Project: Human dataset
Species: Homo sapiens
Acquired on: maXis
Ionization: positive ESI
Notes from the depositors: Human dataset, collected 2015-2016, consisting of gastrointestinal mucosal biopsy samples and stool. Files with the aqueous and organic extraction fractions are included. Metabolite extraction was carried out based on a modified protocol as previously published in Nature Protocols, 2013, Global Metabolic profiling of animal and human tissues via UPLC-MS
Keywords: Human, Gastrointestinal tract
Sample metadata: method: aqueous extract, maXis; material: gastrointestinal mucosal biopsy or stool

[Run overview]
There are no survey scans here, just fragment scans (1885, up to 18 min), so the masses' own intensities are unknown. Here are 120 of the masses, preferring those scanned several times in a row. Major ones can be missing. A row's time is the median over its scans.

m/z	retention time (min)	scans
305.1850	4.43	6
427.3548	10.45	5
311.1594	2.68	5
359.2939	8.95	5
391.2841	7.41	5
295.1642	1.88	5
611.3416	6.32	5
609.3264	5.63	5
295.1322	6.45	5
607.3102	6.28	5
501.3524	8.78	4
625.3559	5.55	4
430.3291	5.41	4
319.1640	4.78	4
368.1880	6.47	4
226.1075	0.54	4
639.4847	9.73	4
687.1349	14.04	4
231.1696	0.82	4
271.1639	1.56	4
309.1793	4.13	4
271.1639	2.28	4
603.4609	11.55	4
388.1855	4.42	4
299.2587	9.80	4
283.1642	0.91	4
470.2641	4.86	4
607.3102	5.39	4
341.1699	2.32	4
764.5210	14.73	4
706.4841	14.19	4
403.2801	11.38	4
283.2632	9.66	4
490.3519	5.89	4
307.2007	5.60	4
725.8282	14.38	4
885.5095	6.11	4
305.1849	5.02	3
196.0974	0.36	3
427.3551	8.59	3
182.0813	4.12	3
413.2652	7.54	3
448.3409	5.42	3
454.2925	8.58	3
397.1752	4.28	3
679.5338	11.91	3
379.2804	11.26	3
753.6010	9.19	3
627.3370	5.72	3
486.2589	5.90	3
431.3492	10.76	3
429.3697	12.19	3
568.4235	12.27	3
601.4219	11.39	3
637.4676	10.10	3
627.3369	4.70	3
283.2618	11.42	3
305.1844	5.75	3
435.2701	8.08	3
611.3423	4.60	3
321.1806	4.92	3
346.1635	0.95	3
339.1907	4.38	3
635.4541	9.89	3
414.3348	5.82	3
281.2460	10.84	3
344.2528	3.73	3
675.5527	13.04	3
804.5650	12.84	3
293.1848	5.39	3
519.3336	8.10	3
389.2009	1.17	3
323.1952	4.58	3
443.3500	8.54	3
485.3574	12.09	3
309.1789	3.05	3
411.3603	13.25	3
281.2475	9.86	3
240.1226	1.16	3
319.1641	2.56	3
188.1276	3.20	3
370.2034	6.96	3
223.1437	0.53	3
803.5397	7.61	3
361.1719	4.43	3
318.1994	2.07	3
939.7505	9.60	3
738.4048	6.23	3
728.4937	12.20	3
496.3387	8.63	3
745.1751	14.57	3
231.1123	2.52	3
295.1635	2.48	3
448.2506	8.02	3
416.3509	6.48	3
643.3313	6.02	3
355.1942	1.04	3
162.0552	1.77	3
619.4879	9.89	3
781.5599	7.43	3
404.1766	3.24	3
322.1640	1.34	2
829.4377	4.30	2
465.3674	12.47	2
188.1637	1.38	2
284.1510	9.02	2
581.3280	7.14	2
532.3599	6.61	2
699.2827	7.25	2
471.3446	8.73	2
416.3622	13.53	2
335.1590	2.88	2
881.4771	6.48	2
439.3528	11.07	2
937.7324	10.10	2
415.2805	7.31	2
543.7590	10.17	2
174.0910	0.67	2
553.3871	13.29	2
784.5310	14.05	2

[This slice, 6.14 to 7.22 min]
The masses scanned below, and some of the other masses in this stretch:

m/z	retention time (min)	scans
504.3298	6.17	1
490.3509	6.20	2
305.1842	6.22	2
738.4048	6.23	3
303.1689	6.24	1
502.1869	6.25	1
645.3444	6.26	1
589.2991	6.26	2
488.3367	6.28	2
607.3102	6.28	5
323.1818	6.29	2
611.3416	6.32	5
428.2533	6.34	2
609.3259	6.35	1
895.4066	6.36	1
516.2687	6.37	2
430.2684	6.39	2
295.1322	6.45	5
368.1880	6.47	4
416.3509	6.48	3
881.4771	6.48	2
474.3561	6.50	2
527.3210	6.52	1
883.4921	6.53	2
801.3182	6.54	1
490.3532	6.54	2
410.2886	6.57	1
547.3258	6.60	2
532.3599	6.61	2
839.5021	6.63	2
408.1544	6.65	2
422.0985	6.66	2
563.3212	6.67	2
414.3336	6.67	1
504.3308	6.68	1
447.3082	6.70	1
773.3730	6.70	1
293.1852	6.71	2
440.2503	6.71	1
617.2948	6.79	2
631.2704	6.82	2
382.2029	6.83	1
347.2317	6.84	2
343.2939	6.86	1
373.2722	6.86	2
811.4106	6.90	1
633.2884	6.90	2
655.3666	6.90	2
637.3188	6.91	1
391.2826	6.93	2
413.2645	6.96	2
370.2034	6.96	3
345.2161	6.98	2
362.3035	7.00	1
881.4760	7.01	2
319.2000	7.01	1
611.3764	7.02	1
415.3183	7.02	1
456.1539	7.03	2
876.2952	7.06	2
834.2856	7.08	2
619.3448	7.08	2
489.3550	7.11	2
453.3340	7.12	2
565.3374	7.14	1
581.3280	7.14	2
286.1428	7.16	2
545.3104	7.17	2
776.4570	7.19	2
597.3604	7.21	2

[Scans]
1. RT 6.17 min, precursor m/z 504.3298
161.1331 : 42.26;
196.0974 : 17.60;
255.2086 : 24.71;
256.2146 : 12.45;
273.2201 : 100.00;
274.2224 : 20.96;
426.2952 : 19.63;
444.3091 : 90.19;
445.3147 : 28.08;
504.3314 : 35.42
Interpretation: Likely formula C29H45NO6 ([M+H]+, ion C29H46NO6+). Likely class: Steroids and steroid derivatives.
Candidates for C29H45NO6 [M+H]+, with the chance of each: CC(=O)OC1CC(C(=O)O)CNC12OC1CC3C4CCC5CC(O)CCC5(C)C4CCC3(C)C1C2C (in silico): 11%; other: 89%
Peaks: m/z 504.3314 C29H46NO6+ precursor; m/z 444.3091 C27H42NO4+ (loss of C2H4O2); m/z 426.2952 C24H42O6+•; m/z 273.2201 C19H29O+; m/z 196.0974 C10H14NO3+; m/z 161.1331 C12H17+

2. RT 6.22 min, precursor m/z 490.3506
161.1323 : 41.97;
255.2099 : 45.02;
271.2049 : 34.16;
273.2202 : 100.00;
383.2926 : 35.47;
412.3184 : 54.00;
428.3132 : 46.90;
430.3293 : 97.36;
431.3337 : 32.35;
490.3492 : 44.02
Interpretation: Likely formula C29H47NO5 ([M+H]+, ion C29H48NO5+).
Candidates for C29H47NO5 [M+H]+, with the chance of each: CC(=O)OC1CC(CO)CNC12OC1CC3C4CCC5CC(O)CCC5(C)C4CCC3(C)C1C2C (in silico): 10%; CC(=O)OC1CCC2(C)C(CCC3C2CCC2(C)C3CC3OC4(NCC(CO)CC4O)C(C)C32)C1 (in silico): 3%; other: 87%
Peaks: m/z 490.3492 C29H48NO5+ precursor; m/z 430.3293 C27H44NO3+ (loss of C2H4O2); m/z 428.3132 C27H42NO3+ (loss of C2H6O2); m/z 383.2926 C26H39O2+; m/z 273.2202 C19H29O+; m/z 271.2049 C19H27O+; m/z 255.2099 C19H27+; m/z 161.1323 C12H17+

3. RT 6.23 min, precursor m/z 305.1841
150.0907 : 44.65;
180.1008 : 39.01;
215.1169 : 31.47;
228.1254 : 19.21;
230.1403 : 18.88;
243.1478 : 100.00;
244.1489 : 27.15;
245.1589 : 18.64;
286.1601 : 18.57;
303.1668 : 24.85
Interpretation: Likely formula C17H24N2O3 ([M+H]+, ion C17H25N2O3+). A better scan would help confirm this.
Peaks: m/z 243.1478 C15H19N2O+ (loss of C2H6O2); m/z 230.1403 C14H18N2O+•; m/z 228.1254 C14H16N2O+•; m/z 215.1169 C13H15N2O+ (loss of C4H10O2); m/z 180.1008 C10H14NO2+; m/z 150.0907 C9H12NO+

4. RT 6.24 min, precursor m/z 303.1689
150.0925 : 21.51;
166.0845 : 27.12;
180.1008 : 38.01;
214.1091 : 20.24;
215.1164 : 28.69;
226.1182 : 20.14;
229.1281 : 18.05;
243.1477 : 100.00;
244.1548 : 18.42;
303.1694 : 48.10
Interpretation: Ranked ion formulas (unconfirmed): C17H23N2O3+ 0.33. Precursor loses C2H4O2 to 243.1477.

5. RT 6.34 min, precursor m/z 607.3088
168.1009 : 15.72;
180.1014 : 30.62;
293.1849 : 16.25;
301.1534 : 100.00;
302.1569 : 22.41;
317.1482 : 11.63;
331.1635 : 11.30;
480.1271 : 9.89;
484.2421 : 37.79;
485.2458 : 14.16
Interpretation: Likely formula C33H42N4O7 ([M+H]+, ion C33H43N4O7+). Likely class: Tetrapyrroles and derivatives.
Candidates for C33H42N4O7 [M+H]+, with the chance of each: C=CC1=C(C)C(Cc2[nH]c(Cc3[nH]c(C=C4NC(=O)C(C)C4CC)c(C)c3CC(O)C(=O)O)c(CCC(=O)O)c2C)NC1=O: 5%; C=CC1=C(C)C(Cc2[nH]c(Cc3[nH]c(C=C4NC(=O)C(C)C4CCO)c(C)c3CCC(=O)O)c(CCC(=O)O)c2C)NC1=O: 4%; C=CC1=C(C)C(Cc2[nH]c(Cc3[nH]c(CC4NC(=O)C(C)=C4C(C)O)c(C)c3CCC(=O)O)c(CCC(=O)O)c2C)NC1=O (in silico): 3%; other: 88%
Peaks: m/z 484.2421 C26H34N3O6+; m/z 317.1482 C17H21N2O4+; m/z 301.1534 C17H21N2O3+; m/z 293.1849 C16H25N2O3+; m/z 180.1014 C10H14NO2+

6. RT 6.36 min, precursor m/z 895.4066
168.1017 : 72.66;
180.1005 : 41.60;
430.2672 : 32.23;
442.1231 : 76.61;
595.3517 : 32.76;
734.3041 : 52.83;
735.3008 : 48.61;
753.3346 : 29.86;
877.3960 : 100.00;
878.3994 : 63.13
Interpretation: Precursor loses H2O to 877.3960.

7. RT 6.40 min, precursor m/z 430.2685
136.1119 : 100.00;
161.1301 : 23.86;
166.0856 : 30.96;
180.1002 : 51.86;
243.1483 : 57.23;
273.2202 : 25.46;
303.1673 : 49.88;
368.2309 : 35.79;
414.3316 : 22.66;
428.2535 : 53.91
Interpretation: Low-mass fragments fit 136.1119 C9H14N+.

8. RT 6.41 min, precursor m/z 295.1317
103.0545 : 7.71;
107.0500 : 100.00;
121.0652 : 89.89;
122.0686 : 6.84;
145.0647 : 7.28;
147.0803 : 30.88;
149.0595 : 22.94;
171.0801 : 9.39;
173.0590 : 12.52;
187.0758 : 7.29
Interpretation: Composition C19H19O3+; not identified further.
Peaks: m/z 187.0758 C12H11O2+; m/z 173.0590 C11H9O2+; m/z 171.0801 C12H11O+; m/z 149.0595 C9H9O2+; m/z 147.0803 C10H11O+; m/z 145.0647 C10H9O+; m/z 121.0652 C8H9O+; m/z 107.0500 C7H7O+; m/z 103.0545 C8H7+

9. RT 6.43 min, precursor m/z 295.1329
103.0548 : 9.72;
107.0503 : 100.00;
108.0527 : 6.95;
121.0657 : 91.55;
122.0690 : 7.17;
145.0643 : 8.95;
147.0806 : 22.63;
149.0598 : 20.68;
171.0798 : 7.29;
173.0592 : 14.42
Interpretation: Likely formula C19H18O3 ([M+H]+, ion C19H19O3+).
Peaks: m/z 173.0592 C11H9O2+; m/z 171.0798 C12H11O+; m/z 149.0598 C9H9O2+; m/z 147.0806 C10H11O+; m/z 145.0643 C10H9O+; m/z 121.0657 C8H9O+; m/z 103.0548 C8H7+

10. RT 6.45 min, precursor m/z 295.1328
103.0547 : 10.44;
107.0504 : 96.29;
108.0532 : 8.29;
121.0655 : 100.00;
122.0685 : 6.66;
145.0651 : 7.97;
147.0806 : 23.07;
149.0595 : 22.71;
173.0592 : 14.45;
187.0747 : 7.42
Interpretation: Likely formula C19H18O3 ([M+H]+, ion C19H19O3+).
Peaks: m/z 187.0747 C12H11O2+; m/z 173.0592 C11H9O2+; m/z 149.0595 C9H9O2+; m/z 147.0806 C10H11O+; m/z 145.0651 C10H9O+; m/z 121.0655 C8H9O+; m/z 103.0547 C8H7+

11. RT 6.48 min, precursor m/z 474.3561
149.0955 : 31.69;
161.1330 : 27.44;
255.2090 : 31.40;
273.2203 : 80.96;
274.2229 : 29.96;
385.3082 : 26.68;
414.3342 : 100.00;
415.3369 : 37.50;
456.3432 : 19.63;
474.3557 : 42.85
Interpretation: Composition C29H48NO4+; not identified further. Likely class: Steroids and steroid derivatives.
Peaks: m/z 474.3557 C29H48NO4+ precursor; m/z 414.3342 C27H44NO2+ (loss of C2H4O2); m/z 385.3082 C26H41O2+ (loss of C3H7NO2); m/z 273.2203 C19H29O+; m/z 161.1330 C12H17+; m/z 149.0955 C10H13O+

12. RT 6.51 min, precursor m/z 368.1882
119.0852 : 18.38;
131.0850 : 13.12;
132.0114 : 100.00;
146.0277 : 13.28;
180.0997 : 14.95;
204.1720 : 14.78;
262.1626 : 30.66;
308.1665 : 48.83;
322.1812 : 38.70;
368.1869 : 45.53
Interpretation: Likely formula C19H29NO4S ([M+H]+, ion C19H30NO4S+).
Peaks: m/z 368.1869 C19H30NO4S+ precursor; m/z 308.1665 C17H26NO2S+ (loss of C2H4O2); m/z 262.1626 C16H24NS+; m/z 146.0277 C5H8NO2S+; m/z 132.0114 C4H6NO2S+; m/z 131.0850 C10H11+; m/z 119.0852 C9H11+

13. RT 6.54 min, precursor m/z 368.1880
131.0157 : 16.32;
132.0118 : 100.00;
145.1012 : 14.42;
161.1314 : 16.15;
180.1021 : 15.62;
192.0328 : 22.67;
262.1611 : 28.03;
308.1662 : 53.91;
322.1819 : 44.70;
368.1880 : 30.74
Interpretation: Likely formula C19H29NO4S ([M+H]+, ion C19H30NO4S+).
Peaks: m/z 368.1880 C19H30NO4S+ precursor; m/z 322.1819 C18H28NO2S+ (loss of CH2O2); m/z 308.1662 C17H26NO2S+ (loss of C2H4O2); m/z 262.1611 C16H24NS+; m/z 192.0328 C6H10NO4S+; m/z 180.1021 C10H14NO2+; m/z 145.1012 C11H13+; m/z 132.0118 C4H6NO2S+; m/z 131.0157 C5H7O2S+

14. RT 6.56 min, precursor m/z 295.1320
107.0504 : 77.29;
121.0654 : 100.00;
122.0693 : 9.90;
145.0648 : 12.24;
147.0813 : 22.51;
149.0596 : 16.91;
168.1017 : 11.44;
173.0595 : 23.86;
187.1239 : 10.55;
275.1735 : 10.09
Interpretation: Low-mass fragments fit 121.0654 C8H9O+.

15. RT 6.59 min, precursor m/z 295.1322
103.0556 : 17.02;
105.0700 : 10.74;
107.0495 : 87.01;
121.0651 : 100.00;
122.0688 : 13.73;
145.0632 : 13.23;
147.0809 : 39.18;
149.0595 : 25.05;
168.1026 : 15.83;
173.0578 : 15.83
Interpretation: Likely formula C19H18O3 ([M+H]+, ion C19H19O3+).
Peaks: m/z 149.0595 C9H9O2+; m/z 147.0809 C10H11O+; m/z 121.0651 C8H9O+; m/z 107.0495 C7H7O+; m/z 105.0700 C8H9+

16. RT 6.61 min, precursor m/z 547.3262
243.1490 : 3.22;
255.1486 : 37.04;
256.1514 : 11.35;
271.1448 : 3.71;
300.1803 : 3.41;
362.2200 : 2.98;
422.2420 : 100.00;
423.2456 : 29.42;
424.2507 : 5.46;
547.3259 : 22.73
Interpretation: Likely formula C32H42N4O4 ([M+H]+, ion C32H43N4O4+). Likely class: Tetrapyrroles and derivatives.
Peaks: m/z 547.3259 C32H43N4O4+ precursor; m/z 422.2420 C25H32N3O3+; m/z 255.1486 C16H19N2O+

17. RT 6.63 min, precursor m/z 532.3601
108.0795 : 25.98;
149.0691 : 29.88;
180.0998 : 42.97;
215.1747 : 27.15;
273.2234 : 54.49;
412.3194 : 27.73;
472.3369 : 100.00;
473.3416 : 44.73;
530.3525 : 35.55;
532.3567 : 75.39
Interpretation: Unknown.

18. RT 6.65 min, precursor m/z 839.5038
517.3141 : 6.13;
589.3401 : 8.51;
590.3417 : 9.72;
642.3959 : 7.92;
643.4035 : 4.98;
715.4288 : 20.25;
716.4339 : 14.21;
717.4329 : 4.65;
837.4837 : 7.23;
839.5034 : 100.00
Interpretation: Unknown.

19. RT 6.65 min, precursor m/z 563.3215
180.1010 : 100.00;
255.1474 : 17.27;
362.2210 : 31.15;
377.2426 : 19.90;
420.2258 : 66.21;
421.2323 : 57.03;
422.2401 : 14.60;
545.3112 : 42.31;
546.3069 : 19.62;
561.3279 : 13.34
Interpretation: Likely formula C32H42N4O5 ([M+H]+, ion C32H43N4O5+).
Peaks: m/z 545.3112 C32H41N4O4+ (loss of H2O); m/z 420.2258 C25H30N3O3+; m/z 377.2426 C21H33N2O4+; m/z 362.2210 C23H28N3O+; m/z 255.1474 C13H21NO4+•; m/z 180.1010 C10H14NO2+

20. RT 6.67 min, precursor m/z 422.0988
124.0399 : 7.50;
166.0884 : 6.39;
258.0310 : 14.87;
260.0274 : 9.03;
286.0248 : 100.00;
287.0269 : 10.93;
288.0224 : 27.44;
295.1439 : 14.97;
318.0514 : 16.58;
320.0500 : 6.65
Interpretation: [M+H]+ of C20H20ClNO7, probably O-Des[2-aminoethyl]-O-carboxymethyl dehydroamlodipine, CCOC(=O)c1c(COCC(=O)O)nc(C)c(C(=O)OC)c1-c1ccccc1Cl.
Candidates for C20H20ClNO7 [M+H]+, with the chance of each: O-Des[2-aminoethyl]-O-carboxymethyl dehydroamlodipine, CCOC(=O)c1c(COCC(=O)O)nc(C)c(C(=O)OC)c1-c1ccccc1Cl: 84%; other: 16%
Peaks: m/z 318.0514 C16H13ClNO4+; m/z 286.0248 C15H9ClNO3+; m/z 258.0310 C14H9ClNO2+; m/z 124.0399 C6H6NO2+

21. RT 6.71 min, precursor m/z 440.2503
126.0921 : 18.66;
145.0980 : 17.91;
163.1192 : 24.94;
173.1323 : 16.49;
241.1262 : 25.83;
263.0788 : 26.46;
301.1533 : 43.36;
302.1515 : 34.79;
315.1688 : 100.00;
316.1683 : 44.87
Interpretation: Low-mass fragments fit 173.1323 C13H17+, 126.0921 C7H12NO+.

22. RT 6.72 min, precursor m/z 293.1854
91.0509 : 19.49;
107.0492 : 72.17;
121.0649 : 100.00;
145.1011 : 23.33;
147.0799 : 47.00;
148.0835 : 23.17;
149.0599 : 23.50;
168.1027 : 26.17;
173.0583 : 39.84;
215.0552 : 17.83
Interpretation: Tentative composition C16H25N2O3+.
Peaks: m/z 168.1027 C9H14NO2+; m/z 149.0599 C9H9O2+; m/z 147.0799 C10H11O+; m/z 145.1011 C11H13+; m/z 121.0649 C8H9O+; m/z 107.0492 C7H7O+; m/z 91.0509 C2H7N2O2+

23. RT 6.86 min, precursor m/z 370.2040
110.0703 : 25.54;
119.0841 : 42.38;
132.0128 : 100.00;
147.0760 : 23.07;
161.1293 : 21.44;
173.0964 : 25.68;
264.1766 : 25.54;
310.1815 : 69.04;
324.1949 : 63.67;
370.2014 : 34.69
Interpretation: Tentative composition C19H32NO4S+. A better scan would help confirm this.

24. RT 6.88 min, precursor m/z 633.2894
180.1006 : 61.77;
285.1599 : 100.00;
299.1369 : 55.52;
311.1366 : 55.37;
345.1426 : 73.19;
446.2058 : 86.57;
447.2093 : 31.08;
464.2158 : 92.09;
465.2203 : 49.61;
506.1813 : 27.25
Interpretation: Unassigned.

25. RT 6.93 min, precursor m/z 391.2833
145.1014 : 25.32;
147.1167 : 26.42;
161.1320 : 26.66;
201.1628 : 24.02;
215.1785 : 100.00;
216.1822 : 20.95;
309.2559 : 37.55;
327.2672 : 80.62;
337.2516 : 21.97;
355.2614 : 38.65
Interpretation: C24H38O4, seen as [M+H]+. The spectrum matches 12-Ketolithocholic acid, C1CC(C(C)CCC(=O)O)C2(C)C(=O)CC3C(CCC4CC(O)CCC43C)C12 (MSI level 2). A positional isomer or stereoisomer could give the same spectrum. Belongs to Lipids and lipid-like molecules / Steroids and steroid derivatives.
Peaks: m/z 355.2614 C24H35O2+ (loss of 2 H2O); m/z 337.2516 C24H33O+ (loss of 3 H2O); m/z 327.2672 C23H35O+ (loss of CH2O2 + H2O); m/z 309.2559 C23H33+; m/z 215.1785 C16H23+; m/z 201.1628 C15H21+; m/z 161.1320 C12H17+; m/z 147.1167 C11H15+; m/z 145.1014 C11H13+

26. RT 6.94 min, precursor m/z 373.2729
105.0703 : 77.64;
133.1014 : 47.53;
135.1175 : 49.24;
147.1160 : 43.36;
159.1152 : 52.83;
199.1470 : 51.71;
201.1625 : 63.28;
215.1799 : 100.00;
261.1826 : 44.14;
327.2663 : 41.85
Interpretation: Elutes with scan 25, and the two masses fit one molecule, C24H38O4, as [M+H]+ there and [M+H-H2O]+ here. That would make the ion C24H37O3+.

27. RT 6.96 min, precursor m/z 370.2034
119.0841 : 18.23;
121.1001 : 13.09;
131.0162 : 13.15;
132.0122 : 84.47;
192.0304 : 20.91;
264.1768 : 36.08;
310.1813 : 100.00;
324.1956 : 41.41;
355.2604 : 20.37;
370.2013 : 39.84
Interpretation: Tentative composition C19H32NO4S+. A better scan would help confirm this.

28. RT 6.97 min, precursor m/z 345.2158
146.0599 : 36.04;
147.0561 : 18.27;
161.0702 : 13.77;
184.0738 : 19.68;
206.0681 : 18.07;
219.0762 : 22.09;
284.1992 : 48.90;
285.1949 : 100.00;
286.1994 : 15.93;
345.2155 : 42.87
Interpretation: Likely formula C20H28N2O3 ([M+H]+, ion C20H29N2O3+).
Peaks: m/z 345.2155 C20H29N2O3+ precursor; m/z 285.1949 C18H25N2O+ (loss of C2H4O2); m/z 284.1992 C19H26NO+ (loss of CH3NO2); m/z 219.0762 C11H11N2O3+; m/z 206.0681 C10H10N2O3+•; m/z 161.0702 C9H9N2O+; m/z 147.0561 C8H7N2O+; m/z 146.0599 C9H8NO+

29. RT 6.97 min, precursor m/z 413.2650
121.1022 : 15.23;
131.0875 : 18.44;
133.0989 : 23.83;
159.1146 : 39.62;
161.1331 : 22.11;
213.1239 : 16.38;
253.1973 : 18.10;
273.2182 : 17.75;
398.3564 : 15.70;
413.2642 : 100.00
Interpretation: Comes out with scan 25, and together they fit one molecule, C24H38O4, as [M+H]+ there and [M+Na]+ here. The ion is then C24H38NaO4+.

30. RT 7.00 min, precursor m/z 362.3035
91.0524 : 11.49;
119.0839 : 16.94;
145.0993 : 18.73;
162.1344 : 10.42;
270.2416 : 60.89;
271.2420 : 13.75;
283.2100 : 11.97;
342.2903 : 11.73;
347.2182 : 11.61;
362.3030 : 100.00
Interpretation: Tentative composition C23H40NO2+.

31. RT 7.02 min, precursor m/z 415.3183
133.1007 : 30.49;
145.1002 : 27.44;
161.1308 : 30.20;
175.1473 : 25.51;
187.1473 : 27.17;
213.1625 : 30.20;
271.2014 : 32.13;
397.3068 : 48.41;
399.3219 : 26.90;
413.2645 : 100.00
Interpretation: Composition C27H43O3+; not identified further.

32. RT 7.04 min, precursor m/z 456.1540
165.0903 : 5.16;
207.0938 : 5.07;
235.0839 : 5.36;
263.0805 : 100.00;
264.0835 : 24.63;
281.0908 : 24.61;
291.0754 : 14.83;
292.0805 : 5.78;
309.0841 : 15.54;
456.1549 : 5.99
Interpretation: Likely formula C26H21N3O5 ([M+H]+, ion C26H22N3O5+).
Candidates for C26H21N3O5 [M+H]+, with the chance of each: O=C(NC(Cc1ccccc1)C(=O)O)c1cc2c([nH]c3ccccc32)c(-c2ccc(CO)o2)n1 (in silico): 21%; other: 79%
Peaks: m/z 456.1549 C26H22N3O5+ precursor; m/z 291.0754 C17H11N2O3+; m/z 281.0908 C16H13N2O3+; m/z 263.0805 C16H11N2O2+; m/z 165.0903 C10H13O2+

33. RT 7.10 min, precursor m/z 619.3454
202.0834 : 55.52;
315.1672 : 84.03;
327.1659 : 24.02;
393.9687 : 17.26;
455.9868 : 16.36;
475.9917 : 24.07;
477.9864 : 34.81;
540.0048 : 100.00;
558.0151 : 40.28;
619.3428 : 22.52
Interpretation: Tentative composition C33H48N4NaO6+. A better scan would help confirm this. Much of the strong signal is not assigned to this ion.

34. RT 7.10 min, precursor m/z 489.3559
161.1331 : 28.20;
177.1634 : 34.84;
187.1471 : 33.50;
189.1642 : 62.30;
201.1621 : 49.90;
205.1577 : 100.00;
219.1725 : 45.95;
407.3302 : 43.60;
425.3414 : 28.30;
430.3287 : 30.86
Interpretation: [M+H]+ of C30H48O5; probably euscaphic acid, CC1CCC2(C(=O)O)CCC3(C)C(=CCC4C5(C)CC(O)C(O)C(C)(C)C5CCC43C)C2C1(C)O or a near isomer. Likely class: Prenol lipids.
Candidates for C30H48O5 [M+H]+, with the chance of each: euscaphic acid, CC1CCC2(C(=O)O)CCC3(C)C(=CCC4C5(C)CC(O)C(O)C(C)(C)C5CCC43C)C2C1(C)O: 36%; arjunic acid, CC1(C)CCC2(C(=O)O)CCC3(C)C(=CCC4C5(C)CC(O)C(O)C(C)(C)C5CCC43C)C2C1O: 7%; CC(C(=O)O)C1(O)CCC2C3=CCC4C5(C)CC(O)C(O)C(C)(C)C5CCC4(C)C3(C)CCC21C: 4%; CC1(C)CCC2(C(=O)O)CCC3(C)C(=CCC4C5(C)CC(O)C(O)C(C)(C)C5CCC43C)C2(O)C1: 4%; other: 49%
Peaks: m/z 425.3414 C29H45O2+ (loss of CH2O2 + H2O); m/z 407.3302 C29H43O+; m/z 205.1577 C14H21O+; m/z 189.1642 C14H21+; m/z 187.1471 C14H19+; m/z 177.1634 C13H21+; m/z 161.1331 C12H17+

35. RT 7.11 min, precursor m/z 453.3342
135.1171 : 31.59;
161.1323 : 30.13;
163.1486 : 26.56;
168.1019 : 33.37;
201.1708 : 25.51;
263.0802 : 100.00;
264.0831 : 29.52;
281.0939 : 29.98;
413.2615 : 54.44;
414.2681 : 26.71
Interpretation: Tentative composition C30H45O3+. Much of the strong signal is not assigned to this ion.

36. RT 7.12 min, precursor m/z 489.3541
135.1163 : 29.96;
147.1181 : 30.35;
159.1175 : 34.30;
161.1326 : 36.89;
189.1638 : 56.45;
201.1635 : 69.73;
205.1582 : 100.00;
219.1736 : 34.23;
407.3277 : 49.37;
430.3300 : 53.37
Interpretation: Composition C30H49O5+; not identified further. Likely class: Prenol lipids.
Peaks: m/z 219.1736 C15H23O+; m/z 205.1582 C14H21O+; m/z 201.1635 C15H21+; m/z 189.1638 C14H21+; m/z 161.1326 C12H17+; m/z 159.1175 C12H15+; m/z 135.1163 C10H15+

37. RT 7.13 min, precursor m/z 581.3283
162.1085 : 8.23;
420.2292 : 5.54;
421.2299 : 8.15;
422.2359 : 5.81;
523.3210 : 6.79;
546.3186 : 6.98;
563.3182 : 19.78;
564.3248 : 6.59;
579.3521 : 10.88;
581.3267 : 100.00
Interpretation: Precursor loses H2O to 563.3182.

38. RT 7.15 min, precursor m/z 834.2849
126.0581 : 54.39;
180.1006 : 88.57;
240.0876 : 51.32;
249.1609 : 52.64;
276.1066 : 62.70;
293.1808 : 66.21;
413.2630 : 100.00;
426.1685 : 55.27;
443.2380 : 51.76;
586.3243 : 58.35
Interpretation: Tentative composition C32H52NO24+.
Peaks: m/z 426.1685 C27H24NO4+; m/z 276.1066 C11H18NO7+; m/z 240.0876 C11H14NO5+

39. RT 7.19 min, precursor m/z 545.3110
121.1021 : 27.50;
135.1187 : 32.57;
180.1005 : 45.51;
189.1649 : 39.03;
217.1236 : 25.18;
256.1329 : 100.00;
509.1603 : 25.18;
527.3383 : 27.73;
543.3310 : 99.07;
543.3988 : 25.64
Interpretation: Low-mass fragments fit 121.1021 C9H13+.

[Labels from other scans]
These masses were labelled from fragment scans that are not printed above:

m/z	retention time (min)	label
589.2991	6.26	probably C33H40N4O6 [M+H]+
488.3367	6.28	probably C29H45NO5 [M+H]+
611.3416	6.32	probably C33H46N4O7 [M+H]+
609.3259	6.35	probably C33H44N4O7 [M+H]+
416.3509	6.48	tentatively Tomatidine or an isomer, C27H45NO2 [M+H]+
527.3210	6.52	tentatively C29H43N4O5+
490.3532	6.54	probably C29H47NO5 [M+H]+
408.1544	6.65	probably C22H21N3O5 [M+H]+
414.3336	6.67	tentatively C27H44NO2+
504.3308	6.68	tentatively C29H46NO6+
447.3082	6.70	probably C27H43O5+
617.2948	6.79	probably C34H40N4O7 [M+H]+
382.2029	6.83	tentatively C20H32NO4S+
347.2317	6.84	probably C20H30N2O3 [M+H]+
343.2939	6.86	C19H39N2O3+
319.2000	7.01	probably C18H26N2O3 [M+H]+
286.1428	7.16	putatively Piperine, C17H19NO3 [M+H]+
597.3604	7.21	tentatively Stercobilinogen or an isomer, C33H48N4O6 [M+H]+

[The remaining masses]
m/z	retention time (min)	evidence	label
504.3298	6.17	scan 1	probably C29H45NO6 [M+H]+
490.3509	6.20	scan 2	probably C29H47NO5 [M+H]+
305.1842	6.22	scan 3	probably C17H24N2O3 [M+H]+
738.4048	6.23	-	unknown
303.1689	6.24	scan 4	unknown
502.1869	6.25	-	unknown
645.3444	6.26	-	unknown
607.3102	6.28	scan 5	probably C33H42N4O7 [M+H]+
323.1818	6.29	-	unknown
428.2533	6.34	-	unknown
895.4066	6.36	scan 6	unknown
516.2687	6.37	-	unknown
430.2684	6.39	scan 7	unknown
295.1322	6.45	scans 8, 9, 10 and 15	probably C19H18O3 [M+H]+
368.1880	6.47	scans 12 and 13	probably C19H29NO4S [M+H]+
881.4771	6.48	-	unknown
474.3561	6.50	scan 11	C29H48NO4+
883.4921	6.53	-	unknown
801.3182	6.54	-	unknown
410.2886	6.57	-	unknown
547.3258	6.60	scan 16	probably C32H42N4O4 [M+H]+
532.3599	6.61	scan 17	unknown
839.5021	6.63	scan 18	unknown
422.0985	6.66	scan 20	likely O-Des[2-aminoethyl]-O-carboxymethyl dehydroamlodipine, C20H20ClNO7 [M+H]+
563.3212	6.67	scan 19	probably C32H42N4O5 [M+H]+
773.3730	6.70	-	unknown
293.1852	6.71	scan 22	tentatively C16H25N2O3+
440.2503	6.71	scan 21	unknown
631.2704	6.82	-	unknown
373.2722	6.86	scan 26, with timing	probably [M+H-H2O]+ of the molecule that gives 391.2826 (putatively 12-Ketolithocholic acid)
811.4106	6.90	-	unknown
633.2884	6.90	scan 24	unknown
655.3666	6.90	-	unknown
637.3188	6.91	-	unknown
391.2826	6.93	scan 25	putatively 12-Ketolithocholic acid, C24H38O4 [M+H]+
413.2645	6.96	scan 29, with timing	probably [M+Na]+ of the molecule that gives 391.2826 (putatively 12-Ketolithocholic acid)
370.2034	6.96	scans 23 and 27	tentatively C19H32NO4S+
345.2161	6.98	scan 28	probably C20H28N2O3 [M+H]+
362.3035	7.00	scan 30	tentatively C23H40NO2+
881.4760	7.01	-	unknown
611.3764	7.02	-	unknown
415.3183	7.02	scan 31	probably C27H43O3+
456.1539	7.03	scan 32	probably C26H21N3O5 [M+H]+
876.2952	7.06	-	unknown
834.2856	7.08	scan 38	tentatively C32H52NO24+
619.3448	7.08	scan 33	tentatively C33H48N4NaO6+ (the spectrum may be mixed)
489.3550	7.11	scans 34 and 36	likely euscaphic acid or an isomer, C30H48O5 [M+H]+
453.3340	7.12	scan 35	tentatively C30H45O3+ (the spectrum may be mixed)
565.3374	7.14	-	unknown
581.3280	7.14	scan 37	unknown
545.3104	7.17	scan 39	unknown
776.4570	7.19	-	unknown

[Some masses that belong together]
- At 6.93 min, 3 masses probably come from one molecule, putatively 12-Ketolithocholic acid (C24H38O4): 391.2826 [M+H]+, 413.2645 [M+Na]+ and 373.2722 [M+H-H2O]+.